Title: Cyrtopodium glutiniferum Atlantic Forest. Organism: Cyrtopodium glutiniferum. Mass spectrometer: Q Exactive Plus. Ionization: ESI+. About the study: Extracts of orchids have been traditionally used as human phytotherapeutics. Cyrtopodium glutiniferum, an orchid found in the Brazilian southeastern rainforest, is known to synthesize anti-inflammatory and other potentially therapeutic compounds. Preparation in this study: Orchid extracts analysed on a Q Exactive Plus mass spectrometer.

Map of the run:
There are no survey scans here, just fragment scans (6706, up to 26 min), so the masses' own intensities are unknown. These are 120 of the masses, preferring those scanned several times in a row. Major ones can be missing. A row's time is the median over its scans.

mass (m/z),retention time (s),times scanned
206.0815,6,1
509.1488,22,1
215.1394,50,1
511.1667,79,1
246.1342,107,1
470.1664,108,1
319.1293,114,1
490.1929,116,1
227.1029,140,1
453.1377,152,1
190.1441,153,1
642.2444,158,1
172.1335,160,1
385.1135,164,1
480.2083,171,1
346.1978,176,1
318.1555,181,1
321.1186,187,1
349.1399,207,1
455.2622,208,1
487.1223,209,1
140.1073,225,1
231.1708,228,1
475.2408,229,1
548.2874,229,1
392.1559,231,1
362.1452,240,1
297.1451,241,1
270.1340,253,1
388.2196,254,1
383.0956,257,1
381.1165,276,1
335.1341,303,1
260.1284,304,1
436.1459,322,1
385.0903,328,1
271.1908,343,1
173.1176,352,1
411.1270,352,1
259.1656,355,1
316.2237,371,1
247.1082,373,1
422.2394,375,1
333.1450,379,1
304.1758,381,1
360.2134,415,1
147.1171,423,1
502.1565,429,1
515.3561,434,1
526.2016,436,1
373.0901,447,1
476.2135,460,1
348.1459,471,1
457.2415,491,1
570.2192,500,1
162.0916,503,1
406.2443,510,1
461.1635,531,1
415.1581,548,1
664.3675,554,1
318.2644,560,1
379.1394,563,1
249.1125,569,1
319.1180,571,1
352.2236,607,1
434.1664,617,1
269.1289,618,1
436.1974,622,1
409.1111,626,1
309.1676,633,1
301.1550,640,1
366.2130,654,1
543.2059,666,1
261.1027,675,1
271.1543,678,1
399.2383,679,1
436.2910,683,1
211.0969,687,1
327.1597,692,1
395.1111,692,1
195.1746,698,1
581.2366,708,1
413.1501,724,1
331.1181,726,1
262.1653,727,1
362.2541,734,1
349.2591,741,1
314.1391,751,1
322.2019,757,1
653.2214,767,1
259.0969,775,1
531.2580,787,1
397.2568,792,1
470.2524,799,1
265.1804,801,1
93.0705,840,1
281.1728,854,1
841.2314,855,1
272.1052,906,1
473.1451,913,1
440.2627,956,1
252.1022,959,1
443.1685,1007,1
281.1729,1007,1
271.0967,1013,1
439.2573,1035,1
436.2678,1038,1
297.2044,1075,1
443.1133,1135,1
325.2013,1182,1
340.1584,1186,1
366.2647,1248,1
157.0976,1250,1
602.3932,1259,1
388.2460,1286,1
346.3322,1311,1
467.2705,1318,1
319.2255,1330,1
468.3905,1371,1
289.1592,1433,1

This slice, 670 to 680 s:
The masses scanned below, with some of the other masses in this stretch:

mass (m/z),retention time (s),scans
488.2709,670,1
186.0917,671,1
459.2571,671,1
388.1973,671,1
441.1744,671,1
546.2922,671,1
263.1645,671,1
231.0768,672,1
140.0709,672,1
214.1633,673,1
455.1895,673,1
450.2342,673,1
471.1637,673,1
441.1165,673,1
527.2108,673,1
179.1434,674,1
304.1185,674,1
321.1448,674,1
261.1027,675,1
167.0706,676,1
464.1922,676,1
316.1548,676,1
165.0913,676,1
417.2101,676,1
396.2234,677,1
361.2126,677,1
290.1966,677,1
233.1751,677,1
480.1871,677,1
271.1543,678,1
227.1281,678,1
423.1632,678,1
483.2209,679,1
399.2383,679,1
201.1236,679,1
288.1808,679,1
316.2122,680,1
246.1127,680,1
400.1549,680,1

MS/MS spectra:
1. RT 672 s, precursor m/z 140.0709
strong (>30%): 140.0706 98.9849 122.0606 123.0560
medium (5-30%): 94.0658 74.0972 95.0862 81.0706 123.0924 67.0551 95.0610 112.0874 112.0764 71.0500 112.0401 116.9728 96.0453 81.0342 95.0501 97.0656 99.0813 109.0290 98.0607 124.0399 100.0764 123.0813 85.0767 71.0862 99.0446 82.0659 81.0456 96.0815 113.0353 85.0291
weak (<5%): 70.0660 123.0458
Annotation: The ion is C7H10NO2+.

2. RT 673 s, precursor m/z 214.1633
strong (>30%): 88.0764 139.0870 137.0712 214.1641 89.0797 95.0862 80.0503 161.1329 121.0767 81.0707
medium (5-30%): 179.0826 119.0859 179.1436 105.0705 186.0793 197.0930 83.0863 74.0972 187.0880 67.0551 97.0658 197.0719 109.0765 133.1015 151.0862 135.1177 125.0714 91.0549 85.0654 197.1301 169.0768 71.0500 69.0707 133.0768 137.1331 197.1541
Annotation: Tentative composition C11H21N2O2+. The selected precursor is its M+1 isotope peak. Confidence 0.78.

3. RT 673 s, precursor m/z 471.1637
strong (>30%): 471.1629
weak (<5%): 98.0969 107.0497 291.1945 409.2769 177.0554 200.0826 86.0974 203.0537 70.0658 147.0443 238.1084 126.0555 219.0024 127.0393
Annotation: Fragments with one fitting formula: 127.0393 C6H7O3+, 126.0555 C6H8NO2+, 107.0497 C7H7O+, 98.0969 C6H12N+, 86.0974 C5H12N+, 70.0658 C4H8N+.

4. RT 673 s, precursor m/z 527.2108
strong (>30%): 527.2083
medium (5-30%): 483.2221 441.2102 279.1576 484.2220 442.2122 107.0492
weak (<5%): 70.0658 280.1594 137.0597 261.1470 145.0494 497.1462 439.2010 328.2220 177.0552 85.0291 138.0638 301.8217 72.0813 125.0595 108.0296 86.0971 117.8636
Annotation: Precursor loses CO2 to 483.2221. Fragments with one fitting formula: 85.0291 C4H5O2+, 72.0813 C4H10N+, 70.0658 C4H8N+.

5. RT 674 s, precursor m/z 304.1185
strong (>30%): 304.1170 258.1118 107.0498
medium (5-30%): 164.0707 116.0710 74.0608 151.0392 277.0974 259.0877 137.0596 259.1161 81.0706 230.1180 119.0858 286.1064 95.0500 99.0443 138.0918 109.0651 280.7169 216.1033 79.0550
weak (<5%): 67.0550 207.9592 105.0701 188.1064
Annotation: Fragments with one fitting formula: 138.0918 C8H12NO+, 119.0858 C9H11+, 116.0710 C5H10NO2+, 109.0651 C7H9O+, 107.0498 C7H7O+, 105.0701 C8H9+, 99.0443 C5H7O2+, 95.0500 C6H7O+, 81.0706 C6H9+, 79.0550 C6H7+, 74.0608 C3H8NO+, 67.0550 C5H7+.

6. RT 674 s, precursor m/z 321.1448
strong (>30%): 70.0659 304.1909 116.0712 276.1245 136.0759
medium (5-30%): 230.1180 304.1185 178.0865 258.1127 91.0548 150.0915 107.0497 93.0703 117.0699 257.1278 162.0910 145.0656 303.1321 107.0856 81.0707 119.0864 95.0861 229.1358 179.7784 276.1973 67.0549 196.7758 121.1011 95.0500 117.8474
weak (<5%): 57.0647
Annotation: Tentative composition C16H21N2O5+. Confidence 0.82. Class: Carboxylic acids and derivatives.
Fragment ions: 276.1245: C15H18NO4+; 230.1180: C14H16NO2+; 178.0865: C10H12NO2+; 150.0915: C9H12NO+; 145.0656: C10H9O+; 136.0759: C8H10NO+; 121.1011: C9H13+; 119.0864: C9H11+; 117.0699: C9H9+; 116.0712: C5H10NO2+; 107.0856: C8H11+; 107.0497: C7H7O+; 95.0861: C7H11+; 95.0500: C6H7O+; 93.0703: C7H9+; 91.0548: C7H7+; 81.0707: C6H9+; 70.0659: C4H8N+; 67.0549: C5H7+

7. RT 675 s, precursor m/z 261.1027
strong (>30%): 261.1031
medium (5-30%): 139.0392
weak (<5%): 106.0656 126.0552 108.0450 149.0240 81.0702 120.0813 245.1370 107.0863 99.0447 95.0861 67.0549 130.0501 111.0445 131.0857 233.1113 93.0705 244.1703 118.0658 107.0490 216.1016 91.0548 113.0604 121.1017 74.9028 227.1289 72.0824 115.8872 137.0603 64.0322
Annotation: Fragments with one fitting formula: 130.0501 C5H8NO3+, 126.0552 C6H8NO2+, 121.1017 C9H13+, 120.0813 C8H10N+, 113.0604 C6H9O2+, 108.0450 C6H6NO+, 107.0863 C8H11+, 106.0656 C7H8N+, 99.0447 C5H7O2+, 95.0861 C7H11+, 93.0705 C7H9+, 91.0548 C7H7+, 81.0702 C6H9+, 67.0549 C5H7+.

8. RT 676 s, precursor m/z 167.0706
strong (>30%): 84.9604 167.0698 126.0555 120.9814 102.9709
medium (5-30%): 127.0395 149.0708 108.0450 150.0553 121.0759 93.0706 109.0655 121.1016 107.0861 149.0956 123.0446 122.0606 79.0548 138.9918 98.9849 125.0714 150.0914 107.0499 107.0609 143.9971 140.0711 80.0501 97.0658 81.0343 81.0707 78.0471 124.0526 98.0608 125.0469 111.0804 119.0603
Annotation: Tentative composition C9H11O3+. Some main peaks are unassigned, so the spectrum may be mixed.

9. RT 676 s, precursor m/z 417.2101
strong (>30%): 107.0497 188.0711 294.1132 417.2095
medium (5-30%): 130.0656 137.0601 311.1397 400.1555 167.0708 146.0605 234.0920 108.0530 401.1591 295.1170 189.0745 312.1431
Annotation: Fragments with one fitting formula: 146.0605 C9H8NO+, 130.0656 C9H8N+, 107.0497 C7H7O+.

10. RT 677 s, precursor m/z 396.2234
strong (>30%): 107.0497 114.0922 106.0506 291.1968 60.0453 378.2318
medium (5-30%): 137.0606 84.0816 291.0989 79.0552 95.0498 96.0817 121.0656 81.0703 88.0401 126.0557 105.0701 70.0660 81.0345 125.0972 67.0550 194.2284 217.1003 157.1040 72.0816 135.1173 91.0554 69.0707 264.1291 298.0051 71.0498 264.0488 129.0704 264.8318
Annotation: Tentative formulas, best first: C17H34NO9+, score 0.60. Under C17H34NO9+: peaks explained: 137.0606 C8H9O2+, 135.1173 C10H15+, 129.0704 C10H9+, 125.0972 C8H13O+, 121.0656 C8H9O+, 107.0497 C7H7O+, 105.0701 C8H9+, 95.0498 C6H7O+, 91.0554 C7H7+, 81.0703 C6H9+, 81.0345 C5H5O+, 79.0552 C6H7+, 71.0498 C4H7O+, 69.0707 C5H9+, 67.0550 C5H7+.

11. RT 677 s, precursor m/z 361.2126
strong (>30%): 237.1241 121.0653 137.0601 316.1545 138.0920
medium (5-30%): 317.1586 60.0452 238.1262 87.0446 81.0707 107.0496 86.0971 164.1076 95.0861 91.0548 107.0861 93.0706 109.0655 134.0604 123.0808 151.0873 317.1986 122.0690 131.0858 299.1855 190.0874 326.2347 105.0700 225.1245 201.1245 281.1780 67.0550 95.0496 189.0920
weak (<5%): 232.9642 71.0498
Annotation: Likely formula C20H28N2O4 ([M+H]+, ion C20H29N2O4+). Confidence 0.82.
Fragment ions: 237.1241: C12H17N2O3+; 225.1245: C11H17N2O3+; 201.1245: C9H17N2O3+; 190.0874: C11H12NO2+; 189.0920: C12H13O2+; 164.1076: C10H14NO+; 151.0873: C8H11N2O+; 138.0920: C8H12NO+; 137.0601: C8H9O2+; 134.0604: C8H8NO+; 131.0858: C10H11+; 123.0808: C8H11O+; 121.0653: C8H9O+; 109.0655: C7H9O+; 107.0861: C8H11+; 107.0496: C7H7O+; 105.0700: C8H9+; 95.0861: C7H11+; 95.0496: C6H7O+; 93.0706: C7H9+; 91.0548: C7H7+; 87.0446: C4H7O2+; 86.0971: C5H12N+; 81.0707: C6H9+; 71.0498: C4H7O+; 67.0550: C5H7+; 60.0452: C2H6NO+

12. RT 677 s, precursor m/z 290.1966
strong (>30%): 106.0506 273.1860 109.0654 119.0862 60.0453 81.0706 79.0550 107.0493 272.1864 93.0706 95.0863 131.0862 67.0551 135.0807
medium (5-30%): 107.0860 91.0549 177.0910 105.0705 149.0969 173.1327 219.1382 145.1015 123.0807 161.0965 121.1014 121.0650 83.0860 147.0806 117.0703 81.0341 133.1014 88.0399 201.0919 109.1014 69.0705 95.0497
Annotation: Tentative composition C14H28NO5+. Confidence 0.65.
Fragment ions: 272.1864: C14H26NO4+; 219.1382: C14H19O2+; 177.0910: C11H13O2+; 173.1327: C13H17+; 161.0965: C11H13O+; 149.0969: C10H13O+; 147.0806: C10H11O+; 145.1015: C11H13+; 135.0807: C9H11O+; 133.1014: C10H13+; 131.0862: C10H11+; 123.0807: C8H11O+; 121.1014: C9H13+; 121.0650: C8H9O+; 119.0862: C9H11+; 117.0703: C9H9+; 109.1014: C8H13+; 109.0654: C7H9O+; 107.0860: C8H11+; 107.0493: C7H7O+; 106.0506: C3H8NO3+; 105.0705: C8H9+; 95.0863: C7H11+; 95.0497: C6H7O+; 93.0706: C7H9+; 91.0549: C7H7+; 88.0399: C3H6NO2+; 83.0860: C6H11+; 81.0706: C6H9+; 81.0341: C5H5O+; 79.0550: C6H7+; 69.0705: C5H9+; 67.0551: C5H7+; 60.0453: C2H6NO+

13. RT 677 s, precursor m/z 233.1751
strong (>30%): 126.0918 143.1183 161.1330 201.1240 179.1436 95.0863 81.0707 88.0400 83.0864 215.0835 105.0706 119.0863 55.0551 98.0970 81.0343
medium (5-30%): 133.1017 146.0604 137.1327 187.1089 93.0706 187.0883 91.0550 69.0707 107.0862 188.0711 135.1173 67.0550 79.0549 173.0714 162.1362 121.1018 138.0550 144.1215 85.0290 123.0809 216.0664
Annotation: Likely formula C12H24O4 ([M+H]+, ion C12H25O4+). Confidence 0.93.
Fragment ions: 179.1436: C12H19O+; 161.1330: C12H17+; 137.1327: C10H17+; 135.1173: C10H15+; 133.1017: C10H13+; 123.0809: C8H11O+; 121.1018: C9H13+; 119.0863: C9H11+; 107.0862: C8H11+; 105.0706: C8H9+; 95.0863: C7H11+; 93.0706: C7H9+; 91.0550: C7H7+; 85.0290: C4H5O2+; 83.0864: C6H11+; 81.0707: C6H9+; 81.0343: C5H5O+; 79.0549: C6H7+; 69.0707: C5H9+; 67.0550: C5H7+; 55.0551: C4H7+

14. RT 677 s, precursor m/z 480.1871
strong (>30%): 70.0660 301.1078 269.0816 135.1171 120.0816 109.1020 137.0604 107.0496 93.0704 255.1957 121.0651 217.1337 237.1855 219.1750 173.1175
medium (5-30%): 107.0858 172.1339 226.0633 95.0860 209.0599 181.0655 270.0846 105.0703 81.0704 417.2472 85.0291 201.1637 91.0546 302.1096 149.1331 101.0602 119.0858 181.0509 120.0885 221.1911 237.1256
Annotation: Tentative composition C23H30NO10+. Confidence 0.58.
Fragment ions: 301.1078: C17H17O5+; 269.0816: C16H13O4+; 237.1855: C15H25O2+; 226.0633: C14H10O3+•; 221.1911: C15H25O+; 219.1750: C15H23O+; 209.0599: C14H9O2+; 181.0655: C13H9O+; 181.0509: C9H9O4+; 173.1175: C9H17O3+; 172.1339: C9H18NO2+; 149.1331: C11H17+; 137.0604: C8H9O2+; 135.1171: C10H15+; 121.0651: C8H9O+; 119.0858: C9H11+; 109.1020: C8H13+; 107.0858: C8H11+; 107.0496: C7H7O+; 105.0703: C8H9+; 101.0602: C5H9O2+; 95.0860: C7H11+; 93.0704: C7H9+; 91.0546: C7H7+; 85.0291: C4H5O2+; 81.0704: C6H9+

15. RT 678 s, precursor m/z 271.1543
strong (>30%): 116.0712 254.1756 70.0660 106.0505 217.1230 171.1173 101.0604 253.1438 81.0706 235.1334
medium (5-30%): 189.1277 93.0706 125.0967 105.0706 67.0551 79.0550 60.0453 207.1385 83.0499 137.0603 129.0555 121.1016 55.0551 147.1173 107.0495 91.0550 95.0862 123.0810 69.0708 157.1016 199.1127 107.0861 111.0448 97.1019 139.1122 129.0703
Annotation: Precursor loses H2O to 253.1438, 2 H2O to 235.1334, 3 H2O to 217.1230, C6H10O4 to 125.0967. Fragments with one fitting formula: 147.1173 C11H15+, 139.1122 C9H15O+, 129.0555 C6H9O3+, 125.0967 C8H13O+, 123.0810 C8H11O+, 121.1016 C9H13+, 111.0448 C6H7O2+, 107.0861 C8H11+, 107.0495 C7H7O+, 106.0505 C3H8NO3+, 105.0706 C8H9+, 101.0604 C5H9O2+, 97.1019 C7H13+, 95.0862 C7H11+, 93.0706 C7H9+, 91.0550 C7H7+, 83.0499 C5H7O+, 81.0706 C6H9+, 79.0550 C6H7+, 70.0660 C4H8N+, 67.0551 C5H7+.

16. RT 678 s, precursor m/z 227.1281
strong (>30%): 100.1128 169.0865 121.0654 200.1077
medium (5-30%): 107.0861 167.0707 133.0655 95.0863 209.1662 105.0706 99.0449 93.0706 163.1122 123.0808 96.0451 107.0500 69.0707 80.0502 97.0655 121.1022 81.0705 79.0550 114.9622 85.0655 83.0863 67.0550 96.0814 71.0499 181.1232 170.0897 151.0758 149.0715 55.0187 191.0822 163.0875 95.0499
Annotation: Likely formula C12H18O4 ([M+H]+, ion C12H19O4+). Confidence 0.90.
Fragment ions: 181.1232: C11H17O2+; 169.0865: C9H13O3+; 167.0707: C9H11O3+; 163.1122: C11H15O+; 151.0758: C9H11O2+; 133.0655: C9H9O+; 123.0808: C8H11O+; 121.1022: C9H13+; 121.0654: C8H9O+; 107.0861: C8H11+; 107.0500: C7H7O+; 105.0706: C8H9+; 99.0449: C5H7O2+; 97.0655: C6H9O+; 95.0863: C7H11+; 95.0499: C6H7O+; 93.0706: C7H9+; 85.0655: C5H9O+; 83.0863: C6H11+; 81.0705: C6H9+; 79.0550: C6H7+; 71.0499: C4H7O+; 69.0707: C5H9+; 67.0550: C5H7+; 55.0187: C3H3O+

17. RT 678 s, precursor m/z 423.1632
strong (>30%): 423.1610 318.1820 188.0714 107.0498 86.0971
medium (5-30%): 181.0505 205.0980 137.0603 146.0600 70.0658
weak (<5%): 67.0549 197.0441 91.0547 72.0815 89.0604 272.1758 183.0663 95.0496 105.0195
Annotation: Fragments with one fitting formula: 137.0603 C8H9O2+, 107.0498 C7H7O+, 91.0547 C7H7+, 86.0971 C5H12N+, 72.0815 C4H10N+, 70.0658 C4H8N+, 67.0549 C5H7+.

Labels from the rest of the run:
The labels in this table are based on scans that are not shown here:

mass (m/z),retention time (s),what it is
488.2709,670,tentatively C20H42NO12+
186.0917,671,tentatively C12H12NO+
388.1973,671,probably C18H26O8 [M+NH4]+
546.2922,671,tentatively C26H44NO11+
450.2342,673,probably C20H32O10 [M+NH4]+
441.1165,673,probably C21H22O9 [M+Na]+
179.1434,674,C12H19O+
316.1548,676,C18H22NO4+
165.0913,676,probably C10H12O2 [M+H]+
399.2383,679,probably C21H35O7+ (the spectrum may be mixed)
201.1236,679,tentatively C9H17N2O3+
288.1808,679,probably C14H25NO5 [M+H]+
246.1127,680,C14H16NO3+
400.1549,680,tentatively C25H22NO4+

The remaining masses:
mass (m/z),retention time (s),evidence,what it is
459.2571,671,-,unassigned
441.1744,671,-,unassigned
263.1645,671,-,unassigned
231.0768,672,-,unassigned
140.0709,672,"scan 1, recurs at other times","probably C7H10NO2+ (perhaps background, or a peak's tail)"
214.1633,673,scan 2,perhaps an isotope peak of C11H21N2O2+
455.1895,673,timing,probably [M+Na]+ of the molecule that gives 450.2342 (C20H32O10)
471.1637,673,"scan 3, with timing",probably [M+K]+ of the molecule that gives 450.2342 (C20H32O10)
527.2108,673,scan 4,unassigned
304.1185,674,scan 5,unassigned
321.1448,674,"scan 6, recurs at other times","tentatively C16H21N2O5+ (perhaps background, or a peak's tail)"
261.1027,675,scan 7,unassigned
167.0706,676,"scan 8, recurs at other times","tentatively C9H11O3+ (the spectrum may be mixed) (perhaps background, or a peak's tail)"
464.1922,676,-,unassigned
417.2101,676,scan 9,unassigned
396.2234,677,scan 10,unassigned
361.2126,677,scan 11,probably C20H28N2O4 [M+H]+
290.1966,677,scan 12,tentatively C14H28NO5+
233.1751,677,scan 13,probably C12H24O4 [M+H]+
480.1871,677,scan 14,tentatively C23H30NO10+
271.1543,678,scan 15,unassigned
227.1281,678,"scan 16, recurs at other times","probably C12H18O4 [M+H]+ (perhaps background, or a peak's tail)"
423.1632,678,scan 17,unassigned
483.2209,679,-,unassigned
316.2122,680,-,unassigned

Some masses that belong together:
- At 673 s, 3 masses probably come from one molecule, C20H32O10: 450.2342 [M+NH4]+, 455.1895 [M+Na]+ and 471.1637 [M+K]+.